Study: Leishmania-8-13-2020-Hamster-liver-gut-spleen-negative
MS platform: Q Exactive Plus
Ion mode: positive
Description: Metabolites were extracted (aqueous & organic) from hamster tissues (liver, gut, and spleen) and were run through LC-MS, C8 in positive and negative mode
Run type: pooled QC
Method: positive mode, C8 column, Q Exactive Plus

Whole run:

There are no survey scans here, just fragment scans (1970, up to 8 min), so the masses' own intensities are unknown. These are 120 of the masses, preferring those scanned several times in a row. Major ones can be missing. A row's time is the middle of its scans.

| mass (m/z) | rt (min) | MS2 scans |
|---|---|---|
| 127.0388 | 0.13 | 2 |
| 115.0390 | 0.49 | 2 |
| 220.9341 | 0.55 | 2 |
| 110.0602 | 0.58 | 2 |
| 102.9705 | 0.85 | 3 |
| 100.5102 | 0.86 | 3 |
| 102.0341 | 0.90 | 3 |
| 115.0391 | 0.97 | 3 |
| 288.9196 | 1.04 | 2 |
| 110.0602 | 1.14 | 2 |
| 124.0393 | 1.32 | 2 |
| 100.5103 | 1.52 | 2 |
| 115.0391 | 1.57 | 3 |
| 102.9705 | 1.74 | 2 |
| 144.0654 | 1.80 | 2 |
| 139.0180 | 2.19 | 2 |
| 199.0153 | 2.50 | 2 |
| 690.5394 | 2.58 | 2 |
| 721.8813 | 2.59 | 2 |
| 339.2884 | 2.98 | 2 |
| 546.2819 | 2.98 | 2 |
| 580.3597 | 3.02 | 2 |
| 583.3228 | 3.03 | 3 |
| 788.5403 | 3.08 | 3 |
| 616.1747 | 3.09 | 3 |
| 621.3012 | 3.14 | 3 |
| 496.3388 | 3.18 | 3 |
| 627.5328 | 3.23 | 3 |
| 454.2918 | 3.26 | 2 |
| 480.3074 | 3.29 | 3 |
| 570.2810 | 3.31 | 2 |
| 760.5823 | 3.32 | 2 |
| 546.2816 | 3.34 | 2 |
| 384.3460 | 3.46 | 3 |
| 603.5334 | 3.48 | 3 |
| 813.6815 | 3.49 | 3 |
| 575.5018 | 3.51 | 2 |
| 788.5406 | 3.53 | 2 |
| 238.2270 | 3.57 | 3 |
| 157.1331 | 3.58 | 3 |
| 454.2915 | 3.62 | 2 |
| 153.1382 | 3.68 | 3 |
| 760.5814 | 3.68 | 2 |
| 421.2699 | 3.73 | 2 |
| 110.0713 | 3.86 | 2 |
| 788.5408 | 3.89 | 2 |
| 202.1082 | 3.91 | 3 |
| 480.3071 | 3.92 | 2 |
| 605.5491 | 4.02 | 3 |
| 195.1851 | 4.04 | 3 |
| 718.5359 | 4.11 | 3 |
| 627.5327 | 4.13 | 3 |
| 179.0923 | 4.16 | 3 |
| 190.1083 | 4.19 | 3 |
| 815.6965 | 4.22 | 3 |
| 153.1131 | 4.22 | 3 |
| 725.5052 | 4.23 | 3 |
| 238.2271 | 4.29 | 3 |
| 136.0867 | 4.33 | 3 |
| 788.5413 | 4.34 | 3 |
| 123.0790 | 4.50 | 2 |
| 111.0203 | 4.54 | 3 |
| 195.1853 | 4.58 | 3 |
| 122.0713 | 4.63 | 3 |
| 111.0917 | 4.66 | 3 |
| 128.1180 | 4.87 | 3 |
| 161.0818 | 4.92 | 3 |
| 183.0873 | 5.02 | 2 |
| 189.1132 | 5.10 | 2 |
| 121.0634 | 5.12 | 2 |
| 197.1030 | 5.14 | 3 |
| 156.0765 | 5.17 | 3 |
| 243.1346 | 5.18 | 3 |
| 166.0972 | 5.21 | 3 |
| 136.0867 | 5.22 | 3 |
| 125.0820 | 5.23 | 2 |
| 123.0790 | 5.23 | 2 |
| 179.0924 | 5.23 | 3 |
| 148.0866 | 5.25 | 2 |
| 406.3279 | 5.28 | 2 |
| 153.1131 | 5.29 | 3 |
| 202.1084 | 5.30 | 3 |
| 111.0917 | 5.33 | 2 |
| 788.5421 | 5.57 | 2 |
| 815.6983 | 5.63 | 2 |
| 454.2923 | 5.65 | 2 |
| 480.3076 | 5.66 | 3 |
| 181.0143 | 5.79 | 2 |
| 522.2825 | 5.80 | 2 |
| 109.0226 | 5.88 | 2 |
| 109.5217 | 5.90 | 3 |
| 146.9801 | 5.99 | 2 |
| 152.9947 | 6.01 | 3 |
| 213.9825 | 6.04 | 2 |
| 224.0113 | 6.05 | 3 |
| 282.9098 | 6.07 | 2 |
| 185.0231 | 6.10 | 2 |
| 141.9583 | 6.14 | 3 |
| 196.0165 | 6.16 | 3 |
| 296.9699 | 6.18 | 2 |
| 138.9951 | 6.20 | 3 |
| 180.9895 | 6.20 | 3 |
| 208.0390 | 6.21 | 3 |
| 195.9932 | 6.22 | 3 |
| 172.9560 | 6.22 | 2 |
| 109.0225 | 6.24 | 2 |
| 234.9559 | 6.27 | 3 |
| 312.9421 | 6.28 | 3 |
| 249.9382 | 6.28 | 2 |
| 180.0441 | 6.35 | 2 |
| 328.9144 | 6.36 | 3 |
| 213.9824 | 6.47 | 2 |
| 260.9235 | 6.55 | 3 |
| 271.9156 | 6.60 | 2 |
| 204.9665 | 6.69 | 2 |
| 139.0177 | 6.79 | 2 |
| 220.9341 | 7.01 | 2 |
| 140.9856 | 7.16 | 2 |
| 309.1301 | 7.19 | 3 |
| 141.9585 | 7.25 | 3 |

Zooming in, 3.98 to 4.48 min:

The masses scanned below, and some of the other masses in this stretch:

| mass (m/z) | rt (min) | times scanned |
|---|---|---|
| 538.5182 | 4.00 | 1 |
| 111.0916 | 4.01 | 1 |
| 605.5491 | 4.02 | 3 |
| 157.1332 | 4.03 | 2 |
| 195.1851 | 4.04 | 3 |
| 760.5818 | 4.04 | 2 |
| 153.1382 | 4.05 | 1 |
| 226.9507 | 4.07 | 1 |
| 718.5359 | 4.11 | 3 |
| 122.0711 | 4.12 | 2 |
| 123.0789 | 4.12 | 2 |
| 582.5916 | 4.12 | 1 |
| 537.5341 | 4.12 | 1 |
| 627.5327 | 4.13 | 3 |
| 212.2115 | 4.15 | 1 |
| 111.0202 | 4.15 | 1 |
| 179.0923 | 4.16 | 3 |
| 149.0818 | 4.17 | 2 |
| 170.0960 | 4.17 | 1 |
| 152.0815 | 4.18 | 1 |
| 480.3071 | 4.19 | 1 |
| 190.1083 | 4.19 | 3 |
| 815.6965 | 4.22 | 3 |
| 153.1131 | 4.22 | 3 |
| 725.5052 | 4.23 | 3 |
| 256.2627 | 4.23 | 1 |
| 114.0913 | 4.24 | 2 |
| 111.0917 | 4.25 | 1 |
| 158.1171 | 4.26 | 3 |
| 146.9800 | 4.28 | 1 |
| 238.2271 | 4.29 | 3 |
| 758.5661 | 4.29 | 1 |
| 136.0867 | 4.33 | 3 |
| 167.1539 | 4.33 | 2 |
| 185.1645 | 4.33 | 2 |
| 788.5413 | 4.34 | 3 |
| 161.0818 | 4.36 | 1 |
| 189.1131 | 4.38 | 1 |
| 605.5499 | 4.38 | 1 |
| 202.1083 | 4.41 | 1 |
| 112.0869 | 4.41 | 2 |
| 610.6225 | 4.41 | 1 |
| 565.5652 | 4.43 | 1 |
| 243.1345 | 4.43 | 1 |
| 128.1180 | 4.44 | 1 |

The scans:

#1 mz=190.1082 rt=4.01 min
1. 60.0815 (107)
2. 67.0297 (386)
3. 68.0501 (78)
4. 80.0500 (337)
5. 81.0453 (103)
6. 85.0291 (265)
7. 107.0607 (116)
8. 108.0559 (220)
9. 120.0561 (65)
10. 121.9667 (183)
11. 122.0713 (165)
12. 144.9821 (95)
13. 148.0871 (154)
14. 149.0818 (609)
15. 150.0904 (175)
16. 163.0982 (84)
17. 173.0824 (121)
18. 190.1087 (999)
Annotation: The ion is C9H12N5+.
Peak assignments:
- 190.1087: C9H12N5+ (precursor)
- 173.0824: C9H9N4+ loss of NH3
- 163.0982: C8H11N4+ loss of HCN
- 150.0904: C7H10N4+•
- 149.0818: C7H9N4+ loss of C2H3N
- 148.0871: C8H10N3+ loss of CH2N2
- 122.0713: C6H8N3+ loss of C3H4N2
- 120.0561: C6H6N3+ loss of C3H6N2
- 108.0559: C5H6N3+ loss of C4H6N2
- 107.0607: C6H7N2+ loss of C3H5N3
- 81.0453: C4H5N2+
- 80.0500: C5H6N+
- 68.0501: C4H6N+
- 67.0297: C3H3N2+

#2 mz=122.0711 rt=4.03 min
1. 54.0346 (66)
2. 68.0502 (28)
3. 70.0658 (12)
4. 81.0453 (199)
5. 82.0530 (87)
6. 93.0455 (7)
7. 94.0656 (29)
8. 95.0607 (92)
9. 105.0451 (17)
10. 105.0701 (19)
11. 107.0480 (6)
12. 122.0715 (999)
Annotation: The ion is C6H8N3+.
Peak assignments:
- 122.0715: C6H8N3+ (precursor)
- 105.0451: C6H5N2+ loss of NH3
- 95.0607: C5H7N2+ loss of HCN
- 81.0453: C4H5N2+ loss of C2H3N
- 68.0502: C4H6N+ loss of C2H2N2
- 54.0346: C3H4N+ loss of C3H4N2

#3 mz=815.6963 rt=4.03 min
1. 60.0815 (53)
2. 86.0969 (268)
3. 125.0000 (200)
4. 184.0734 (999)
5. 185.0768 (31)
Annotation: sphingomyelin; SM 42:1;O2; C47H95N2O6P; [M+H]+.
Peak assignments:
- 184.0734: C5H15NO4P+
- 125.0000: C2H6O4P+
- 86.0969: C5H12N+
- 60.0815: C3H10N+

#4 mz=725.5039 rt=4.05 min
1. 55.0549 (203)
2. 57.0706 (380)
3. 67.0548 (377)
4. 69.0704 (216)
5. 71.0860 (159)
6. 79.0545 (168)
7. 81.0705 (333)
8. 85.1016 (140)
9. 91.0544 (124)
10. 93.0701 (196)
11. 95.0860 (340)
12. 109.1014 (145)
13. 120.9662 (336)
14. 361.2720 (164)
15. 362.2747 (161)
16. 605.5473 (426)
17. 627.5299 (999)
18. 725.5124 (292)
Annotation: Best ion formula, uncertain: C39H75NaO8P+.
Peak assignments:
- 725.5124: C39H75NaO8P+ (precursor)
- 605.5473: C37H74NaO4+
- 361.2720: C21H38NaO3+
- 109.1014: C8H13+
- 95.0860: C7H11+
- 93.0701: C7H9+
- 91.0544: C7H7+
- 85.1016: C6H13+
- 81.0705: C6H9+
- 79.0545: C6H7+
- 71.0860: C5H11+
- 69.0704: C5H9+
- 67.0548: C5H7+
- 57.0706: C4H9+
- 55.0549: C4H7+

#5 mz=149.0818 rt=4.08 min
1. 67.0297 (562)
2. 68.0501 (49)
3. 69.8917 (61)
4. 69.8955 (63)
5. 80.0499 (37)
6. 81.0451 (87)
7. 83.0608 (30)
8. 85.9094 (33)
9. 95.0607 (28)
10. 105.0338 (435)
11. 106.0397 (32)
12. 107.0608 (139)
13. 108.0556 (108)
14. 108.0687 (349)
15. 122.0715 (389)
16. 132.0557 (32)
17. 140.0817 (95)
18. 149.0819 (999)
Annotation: Ion C7H9N4+, likely [M+H]+ of C7H8N4; structure open.
Peak assignments:
- 149.0819: C7H9N4+ (precursor)
- 132.0557: C7H6N3+ loss of NH3
- 122.0715: C6H8N3+ loss of HCN
- 108.0687: C6H8N2+•
- 108.0556: C5H6N3+ loss of C2H3N
- 107.0608: C6H7N2+ loss of CH2N2
- 95.0607: C5H7N2+ loss of C2H2N2
- 83.0608: C4H7N2+ loss of C3H2N2
- 81.0451: C4H5N2+ loss of C3H4N2
- 80.0499: C5H6N+ loss of C2H3N3
- 68.0501: C4H6N+ loss of C3H3N3
- 67.0297: C3H3N2+ loss of C4H6N2
Ranked candidates for C7H8N4 [M+H]+:
- (4,6-Dimethylpyrimidin-2-yl)cyanamide, Cc1cc(C)nc(NC#N)n1 17%
- (2,6-dimethylpyrimidin-4-yl)cyanamide, Cc1cc(NC#N)nc(C)n1 10%
- 5,7-dimethyl-[1,2,4]triazolo[1,5-a]pyrimidine, Cc1cc(C)n2ncnc2n1 6%
- not listed 67%

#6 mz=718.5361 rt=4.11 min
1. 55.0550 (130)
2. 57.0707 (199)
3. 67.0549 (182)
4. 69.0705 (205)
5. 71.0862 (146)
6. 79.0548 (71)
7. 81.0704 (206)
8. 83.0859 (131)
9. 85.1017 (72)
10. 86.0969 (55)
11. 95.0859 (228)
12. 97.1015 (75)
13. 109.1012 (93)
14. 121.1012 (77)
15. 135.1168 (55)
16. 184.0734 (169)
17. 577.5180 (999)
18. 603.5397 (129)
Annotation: The ion is C39H77NO8P+. Class: Glycerophospholipids.
Peak assignments:
- 184.0734: C5H15NO4P+
- 135.1168: C10H15+
- 121.1012: C9H13+
- 109.1012: C8H13+
- 97.1015: C7H13+
- 95.0859: C7H11+
- 86.0969: C5H12N+
- 85.1017: C6H13+
- 83.0859: C6H11+
- 81.0704: C6H9+
- 79.0548: C6H7+
- 71.0862: C5H11+
- 69.0705: C5H9+
- 67.0549: C5H7+
- 57.0707: C4H9+
- 55.0550: C4H7+

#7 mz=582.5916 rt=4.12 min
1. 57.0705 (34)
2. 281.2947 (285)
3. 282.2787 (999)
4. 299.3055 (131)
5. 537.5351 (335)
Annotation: Best ion formula, uncertain: C36H76N3O2+.

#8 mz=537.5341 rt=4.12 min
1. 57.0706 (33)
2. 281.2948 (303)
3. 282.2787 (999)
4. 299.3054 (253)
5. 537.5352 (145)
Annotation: [M+H]+ of C34H68N2O2; probably N-[2-(hexadecanoylamino)ethyl]hexadecanamide, CCCCCCCCCCCCCCCC(=O)NCCNC(=O)CCCCCCCCCCCCCCC or a near isomer.
Peak assignments:
- 537.5352: C34H69N2O2+ (precursor)
- 299.3054: C18H39N2O+
- 282.2787: C18H36NO+
- 281.2948: C18H37N2+

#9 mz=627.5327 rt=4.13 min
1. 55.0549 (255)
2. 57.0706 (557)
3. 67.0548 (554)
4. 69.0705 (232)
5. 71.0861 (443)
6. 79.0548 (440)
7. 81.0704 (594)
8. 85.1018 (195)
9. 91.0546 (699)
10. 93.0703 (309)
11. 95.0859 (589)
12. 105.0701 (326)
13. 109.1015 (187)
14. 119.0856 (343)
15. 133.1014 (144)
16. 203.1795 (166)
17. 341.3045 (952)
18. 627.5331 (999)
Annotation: Best ion formula, uncertain: C41H71O4+.
Peak assignments:
- 627.5331: C41H71O4+ (precursor)
- 341.3045: C21H41O3+
- 203.1795: C15H23+
- 133.1014: C10H13+
- 119.0856: C9H11+
- 109.1015: C8H13+
- 105.0701: C8H9+
- 95.0859: C7H11+
- 93.0703: C7H9+
- 91.0546: C7H7+
- 85.1018: C6H13+
- 81.0704: C6H9+
- 79.0548: C6H7+
- 71.0861: C5H11+
- 69.0705: C5H9+
- 67.0548: C5H7+
- 57.0706: C4H9+
- 55.0549: C4H7+

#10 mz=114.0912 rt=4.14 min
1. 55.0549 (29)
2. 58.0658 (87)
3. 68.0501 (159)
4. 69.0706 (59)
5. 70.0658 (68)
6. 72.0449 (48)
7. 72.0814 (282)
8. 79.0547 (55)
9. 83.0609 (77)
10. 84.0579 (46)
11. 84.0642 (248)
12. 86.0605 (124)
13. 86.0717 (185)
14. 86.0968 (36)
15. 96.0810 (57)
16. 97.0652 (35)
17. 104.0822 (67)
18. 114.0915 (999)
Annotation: [M+H]+ of C6H11NO; best candidate, uncertain: Caprolactam, OC1=NCCCCC1.
Peak assignments:
- 114.0915: C6H12NO+ (precursor)
- 97.0652: C6H9O+ loss of NH3
- 96.0810: C6H10N+ loss of H2O
- 86.0968: C5H12N+ loss of CO
- 86.0605: C4H8NO+ loss of C2H4
- 79.0547: C6H7+ loss of H2O + NH3
- 72.0814: C4H10N+ loss of C2H2O
- 72.0449: C3H6NO+ loss of C3H6
- 70.0658: C4H8N+ loss of C2H4O
- 69.0706: C5H9+ loss of CH3NO
- 68.0501: C4H6N+ loss of C2H6O
- 58.0658: C3H8N+ loss of C3H4O
- 55.0549: C4H7+ loss of C2H5NO
Ranked candidates:
- Caprolactam, OC1=NCCCCC1 as [M+H]+ 55%
- Aminocaproic acid, NCCCCCC(=O)O as [M+H-H2O]+ 4%
- Leucine, CC(C)CC(N)C(=O)O as [M+H-H2O]+ 3%
- not listed 38%

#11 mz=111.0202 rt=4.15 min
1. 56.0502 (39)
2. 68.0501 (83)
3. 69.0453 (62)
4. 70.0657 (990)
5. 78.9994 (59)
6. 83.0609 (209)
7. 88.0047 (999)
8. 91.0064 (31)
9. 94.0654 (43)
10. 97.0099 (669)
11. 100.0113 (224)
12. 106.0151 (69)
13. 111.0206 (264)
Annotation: Unassigned.

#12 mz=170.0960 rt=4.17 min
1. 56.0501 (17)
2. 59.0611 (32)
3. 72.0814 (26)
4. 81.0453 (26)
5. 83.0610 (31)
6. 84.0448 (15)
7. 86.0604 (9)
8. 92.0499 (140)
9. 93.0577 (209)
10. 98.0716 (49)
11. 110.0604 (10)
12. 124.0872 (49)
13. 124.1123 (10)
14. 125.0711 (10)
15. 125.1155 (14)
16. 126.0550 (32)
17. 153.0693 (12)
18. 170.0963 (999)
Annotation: Best ion formula, uncertain: C12H12N+. The call may need more than this one scan.
Peak assignments:
- 170.0963: C12H12N+ (precursor)
- 93.0577: C6H7N+•
- 92.0499: C6H6N+ loss of C6H6
- 56.0501: C3H6N+

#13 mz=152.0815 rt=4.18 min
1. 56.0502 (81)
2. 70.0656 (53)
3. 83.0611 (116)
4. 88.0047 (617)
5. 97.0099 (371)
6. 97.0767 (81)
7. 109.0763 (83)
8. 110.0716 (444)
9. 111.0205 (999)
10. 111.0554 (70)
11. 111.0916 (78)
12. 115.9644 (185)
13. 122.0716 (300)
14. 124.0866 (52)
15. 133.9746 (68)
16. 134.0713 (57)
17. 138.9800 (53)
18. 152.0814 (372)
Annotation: Best ion formula, uncertain: C7H10N3O+. The call may need more than this one scan.

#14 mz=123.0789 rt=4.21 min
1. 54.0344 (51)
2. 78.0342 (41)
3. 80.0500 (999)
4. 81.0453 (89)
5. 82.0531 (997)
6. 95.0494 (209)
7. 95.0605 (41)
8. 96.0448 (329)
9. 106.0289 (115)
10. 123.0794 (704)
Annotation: Small ions: 95.0494 C6H7O+, 81.0453 C4H5N2+, 80.0500 C5H6N+, 54.0344 C3H4N+.

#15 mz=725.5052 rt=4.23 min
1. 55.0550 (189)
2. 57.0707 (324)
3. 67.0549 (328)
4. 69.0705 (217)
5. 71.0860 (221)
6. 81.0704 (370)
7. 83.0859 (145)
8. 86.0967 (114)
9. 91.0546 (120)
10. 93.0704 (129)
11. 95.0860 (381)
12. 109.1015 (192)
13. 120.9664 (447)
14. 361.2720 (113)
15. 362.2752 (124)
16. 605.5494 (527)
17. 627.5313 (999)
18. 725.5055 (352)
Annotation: Mass differences fit H3PO4 to 627.5313. Small ions: 109.1015 C8H13+, 95.0860 C7H11+, 93.0704 C7H9+, 91.0546 C7H7+, 86.0967 C5H12N+, 83.0859 C6H11+, 81.0704 C6H9+, 71.0860 C5H11+, 69.0705 C5H9+, 67.0549 C5H7+, 57.0707 C4H9+, 55.0550 C4H7+.

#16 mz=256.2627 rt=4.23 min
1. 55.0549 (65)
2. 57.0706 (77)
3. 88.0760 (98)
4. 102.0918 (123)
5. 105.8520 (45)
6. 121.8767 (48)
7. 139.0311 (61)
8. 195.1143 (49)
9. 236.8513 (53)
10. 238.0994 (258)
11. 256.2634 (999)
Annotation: Small ions: 102.0918 C5H12NO+, 88.0760 C4H10NO+, 57.0706 C4H9+, 55.0549 C4H7+.

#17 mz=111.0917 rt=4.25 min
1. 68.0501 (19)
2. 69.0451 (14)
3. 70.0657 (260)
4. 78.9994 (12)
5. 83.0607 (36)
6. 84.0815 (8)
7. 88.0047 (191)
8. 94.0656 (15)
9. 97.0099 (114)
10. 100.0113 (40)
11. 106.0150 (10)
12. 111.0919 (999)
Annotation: The ion is C6H11N2+.

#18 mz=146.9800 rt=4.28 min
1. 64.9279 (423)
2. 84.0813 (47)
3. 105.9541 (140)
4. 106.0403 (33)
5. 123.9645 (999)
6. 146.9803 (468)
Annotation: Probably not a sample metabolite as such: magnesium adduct ion, MgC2H4N2O2Cl+.

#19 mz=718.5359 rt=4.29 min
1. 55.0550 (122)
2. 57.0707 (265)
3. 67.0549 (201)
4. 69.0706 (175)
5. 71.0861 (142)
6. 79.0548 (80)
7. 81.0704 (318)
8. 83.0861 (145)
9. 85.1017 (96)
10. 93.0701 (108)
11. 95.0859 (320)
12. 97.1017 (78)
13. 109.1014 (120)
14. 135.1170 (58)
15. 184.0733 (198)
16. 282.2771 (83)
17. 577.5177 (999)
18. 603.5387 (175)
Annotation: The ion is C39H77NO8P+. Class: Glycerophospholipids.
Peak assignments:
- 184.0733: C5H15NO4P+
- 135.1170: C10H15+
- 109.1014: C8H13+
- 97.1017: C7H13+
- 95.0859: C7H11+
- 93.0701: C7H9+
- 85.1017: C6H13+
- 83.0861: C6H11+
- 81.0704: C6H9+
- 79.0548: C6H7+
- 71.0861: C5H11+
- 69.0706: C5H9+
- 67.0549: C5H7+
- 57.0707: C4H9+
- 55.0550: C4H7+

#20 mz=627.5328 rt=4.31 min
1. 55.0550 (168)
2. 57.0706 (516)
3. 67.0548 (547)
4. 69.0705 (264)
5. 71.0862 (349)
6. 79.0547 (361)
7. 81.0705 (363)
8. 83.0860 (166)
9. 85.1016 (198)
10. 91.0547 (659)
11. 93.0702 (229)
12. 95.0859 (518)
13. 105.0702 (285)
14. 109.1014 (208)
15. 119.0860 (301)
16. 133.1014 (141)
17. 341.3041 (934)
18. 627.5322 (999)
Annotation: Small ions: 133.1014 C10H13+, 119.0860 C9H11+, 109.1014 C8H13+, 105.0702 C8H9+, 95.0859 C7H11+, 93.0702 C7H9+, 91.0547 C7H7+, 85.1016 C6H13+, 83.0860 C6H11+, 81.0705 C6H9+, 79.0547 C6H7+, 71.0862 C5H11+, 69.0705 C5H9+, 67.0548 C5H7+, 57.0706 C4H9+, 55.0550 C4H7+. Often a marker: 91.0547 (benzyl or tropylium); isomers are possible.

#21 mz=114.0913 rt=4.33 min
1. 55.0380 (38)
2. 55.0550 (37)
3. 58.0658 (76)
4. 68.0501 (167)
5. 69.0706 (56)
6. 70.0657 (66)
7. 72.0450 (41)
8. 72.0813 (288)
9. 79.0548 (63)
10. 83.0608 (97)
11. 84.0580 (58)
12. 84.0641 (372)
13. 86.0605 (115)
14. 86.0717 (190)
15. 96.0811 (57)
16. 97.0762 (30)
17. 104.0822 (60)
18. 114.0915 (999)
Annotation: The ion is C6H12NO+.
Peak assignments:
- 114.0915: C6H12NO+ (precursor)
- 96.0811: C6H10N+ loss of H2O
- 86.0605: C4H8NO+ loss of C2H4
- 79.0548: C6H7+ loss of H2O + NH3
- 72.0813: C4H10N+ loss of C2H2O
- 72.0450: C3H6NO+ loss of C3H6
- 70.0657: C4H8N+ loss of C2H4O
- 69.0706: C5H9+ loss of CH3NO
- 68.0501: C4H6N+ loss of C2H6O
- 58.0658: C3H8N+ loss of C3H4O
- 55.0550: C4H7+ loss of C2H5NO

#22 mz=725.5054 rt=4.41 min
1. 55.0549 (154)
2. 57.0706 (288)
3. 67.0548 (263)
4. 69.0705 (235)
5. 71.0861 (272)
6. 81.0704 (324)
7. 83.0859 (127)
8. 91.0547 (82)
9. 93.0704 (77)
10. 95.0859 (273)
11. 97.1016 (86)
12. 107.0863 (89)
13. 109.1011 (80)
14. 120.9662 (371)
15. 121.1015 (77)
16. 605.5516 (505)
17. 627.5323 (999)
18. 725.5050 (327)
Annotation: Tentatively the lipid PA 36:1 (C39H75O8P, [M+Na]+).
Peak assignments:
- 725.5050: C39H75NaO8P+ (precursor)
- 627.5323: C39H72NaO4+ loss of H3PO4
- 605.5516: C37H74NaO4+
- 121.1015: C9H13+
- 109.1011: C8H13+
- 107.0863: C8H11+
- 97.1016: C7H13+
- 95.0859: C7H11+
- 93.0704: C7H9+
- 91.0547: C7H7+
- 83.0859: C6H11+
- 81.0704: C6H9+
- 71.0861: C5H11+
- 69.0705: C5H9+
- 67.0548: C5H7+
- 57.0706: C4H9+
- 55.0549: C4H7+

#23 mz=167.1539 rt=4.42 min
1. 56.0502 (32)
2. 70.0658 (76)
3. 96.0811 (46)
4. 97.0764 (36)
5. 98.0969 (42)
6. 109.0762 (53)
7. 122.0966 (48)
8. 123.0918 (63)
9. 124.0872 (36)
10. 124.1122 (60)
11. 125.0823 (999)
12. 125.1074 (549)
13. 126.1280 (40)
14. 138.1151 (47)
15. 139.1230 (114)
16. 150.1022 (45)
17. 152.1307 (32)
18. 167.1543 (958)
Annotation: Best ion formula, uncertain: C10H19N2+.

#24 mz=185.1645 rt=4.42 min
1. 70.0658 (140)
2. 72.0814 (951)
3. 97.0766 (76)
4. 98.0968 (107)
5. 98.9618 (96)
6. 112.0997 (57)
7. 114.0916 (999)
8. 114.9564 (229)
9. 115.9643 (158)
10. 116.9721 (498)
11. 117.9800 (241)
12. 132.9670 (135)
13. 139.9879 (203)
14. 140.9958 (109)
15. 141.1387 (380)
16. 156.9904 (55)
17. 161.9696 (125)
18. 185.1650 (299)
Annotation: Best ion formula, uncertain: C10H21N2O+.
Peak assignments:
- 185.1650: C10H21N2O+ (precursor)
- 141.1387: C8H17N2+ loss of C2H4O
- 114.0916: C6H12NO+ loss of C4H9N
- 98.0968: C6H12N+ loss of C4H9NO
- 97.0766: C5H9N2+ loss of C5H12O
- 72.0814: C4H10N+
- 70.0658: C4H8N+

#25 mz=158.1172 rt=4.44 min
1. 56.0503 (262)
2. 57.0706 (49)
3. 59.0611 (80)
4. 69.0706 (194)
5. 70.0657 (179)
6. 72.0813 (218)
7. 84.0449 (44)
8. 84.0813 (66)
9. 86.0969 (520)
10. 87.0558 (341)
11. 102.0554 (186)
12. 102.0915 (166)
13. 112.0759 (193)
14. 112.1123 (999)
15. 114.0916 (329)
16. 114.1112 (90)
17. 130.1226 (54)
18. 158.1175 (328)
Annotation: Ion C8H16NO2+, likely [M+H]+ of C8H15NO2; structure open.
Peak assignments:
- 158.1175: C8H16NO2+ (precursor)
- 130.1226: C7H16NO+ loss of CO
- 114.0916: C6H12NO+ loss of C2H4O
- 112.1123: C7H14N+ loss of CH2O2
- 112.0759: C6H10NO+ loss of C2H6O
- 102.0915: C5H12NO+ loss of C3H4O
- 102.0554: C4H8NO2+ loss of C4H8
- 86.0969: C5H12N+ loss of C3H4O2
- 84.0813: C5H10N+ loss of C3H6O2
- 84.0449: C4H6NO+ loss of C4H10O
- 72.0813: C4H10N+ loss of C4H6O2
- 70.0657: C4H8N+ loss of C4H8O2
- 69.0706: C5H9+ loss of C3H7NO2
- 57.0706: C4H9+
- 56.0503: C3H6N+
Ranked candidates for C8H15NO2 [M+H]+:
- 2-(ethenylamino)-4-methylpentanoic acid, C=CNC(CC(C)C)C(=O)O 11%
- 2-methyl-4-(2-methylpropyl)-1,3-oxazolidin-5-one, CC(C)CC1NC(C)OC1=O 4%
- not listed 85%

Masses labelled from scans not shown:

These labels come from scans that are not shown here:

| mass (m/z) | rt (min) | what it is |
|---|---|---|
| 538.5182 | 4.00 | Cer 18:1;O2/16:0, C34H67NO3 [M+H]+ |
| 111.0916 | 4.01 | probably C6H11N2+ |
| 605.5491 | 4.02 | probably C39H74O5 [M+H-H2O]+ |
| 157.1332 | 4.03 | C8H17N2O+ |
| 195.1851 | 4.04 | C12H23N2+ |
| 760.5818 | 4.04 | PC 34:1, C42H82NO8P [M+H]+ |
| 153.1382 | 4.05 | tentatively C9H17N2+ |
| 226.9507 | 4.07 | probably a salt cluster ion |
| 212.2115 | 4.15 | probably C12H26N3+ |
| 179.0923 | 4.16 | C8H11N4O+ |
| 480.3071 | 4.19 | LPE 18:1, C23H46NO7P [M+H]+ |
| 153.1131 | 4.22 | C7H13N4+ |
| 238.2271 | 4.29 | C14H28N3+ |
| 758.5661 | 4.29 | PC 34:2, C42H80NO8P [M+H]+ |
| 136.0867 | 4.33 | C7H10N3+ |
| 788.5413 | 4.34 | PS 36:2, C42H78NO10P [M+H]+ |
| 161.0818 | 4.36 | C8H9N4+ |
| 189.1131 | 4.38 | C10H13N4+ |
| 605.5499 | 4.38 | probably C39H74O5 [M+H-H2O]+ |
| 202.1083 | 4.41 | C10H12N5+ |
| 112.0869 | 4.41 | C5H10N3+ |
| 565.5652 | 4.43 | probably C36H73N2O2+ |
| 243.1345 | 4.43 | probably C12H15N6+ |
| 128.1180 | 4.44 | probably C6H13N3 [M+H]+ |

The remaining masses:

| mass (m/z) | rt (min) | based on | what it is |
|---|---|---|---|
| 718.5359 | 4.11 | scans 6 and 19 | C39H77NO8P+ |
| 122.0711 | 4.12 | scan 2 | C6H8N3+ |
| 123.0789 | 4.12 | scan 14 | unknown |
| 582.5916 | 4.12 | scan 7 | tentatively C36H76N3O2+ |
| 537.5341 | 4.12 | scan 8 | likely N-[2-(hexadecanoylamino)ethyl]hexadecanamide or an isomer, C34H68N2O2 [M+H]+, usually a lab contaminant |
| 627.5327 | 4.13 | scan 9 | tentatively C41H71O4+ |
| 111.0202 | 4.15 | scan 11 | unknown |
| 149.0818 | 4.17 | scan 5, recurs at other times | probably C7H8N4 [M+H]+ (perhaps background, or a peak's tail) |
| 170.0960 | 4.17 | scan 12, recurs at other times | tentatively C12H12N+ (perhaps background, or a peak's tail) |
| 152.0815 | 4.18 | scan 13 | tentatively C7H10N3O+ |
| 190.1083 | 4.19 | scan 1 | C9H12N5+ |
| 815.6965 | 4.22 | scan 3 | SM 42:1;O2, C47H95N2O6P [M+H]+ |
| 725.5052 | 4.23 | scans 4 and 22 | tentatively PA 36:1, C39H75O8P [M+Na]+ |
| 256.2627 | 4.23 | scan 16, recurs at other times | unknown (perhaps background, or a peak's tail) |
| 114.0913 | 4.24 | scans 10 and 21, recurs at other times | tentatively Caprolactam, C6H11NO [M+H]+, usually a lab contaminant (perhaps background, or a peak's tail) |
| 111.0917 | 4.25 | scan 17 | probably C6H11N2+ |
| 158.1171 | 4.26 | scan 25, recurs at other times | probably C8H15NO2 [M+H]+ (perhaps background, or a peak's tail) |
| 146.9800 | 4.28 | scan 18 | probably a magnesium adduct ion |
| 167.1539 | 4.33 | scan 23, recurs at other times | tentatively C10H19N2+ (perhaps background, or a peak's tail) |
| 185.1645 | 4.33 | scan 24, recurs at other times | tentatively C10H21N2O+ (perhaps background, or a peak's tail) |
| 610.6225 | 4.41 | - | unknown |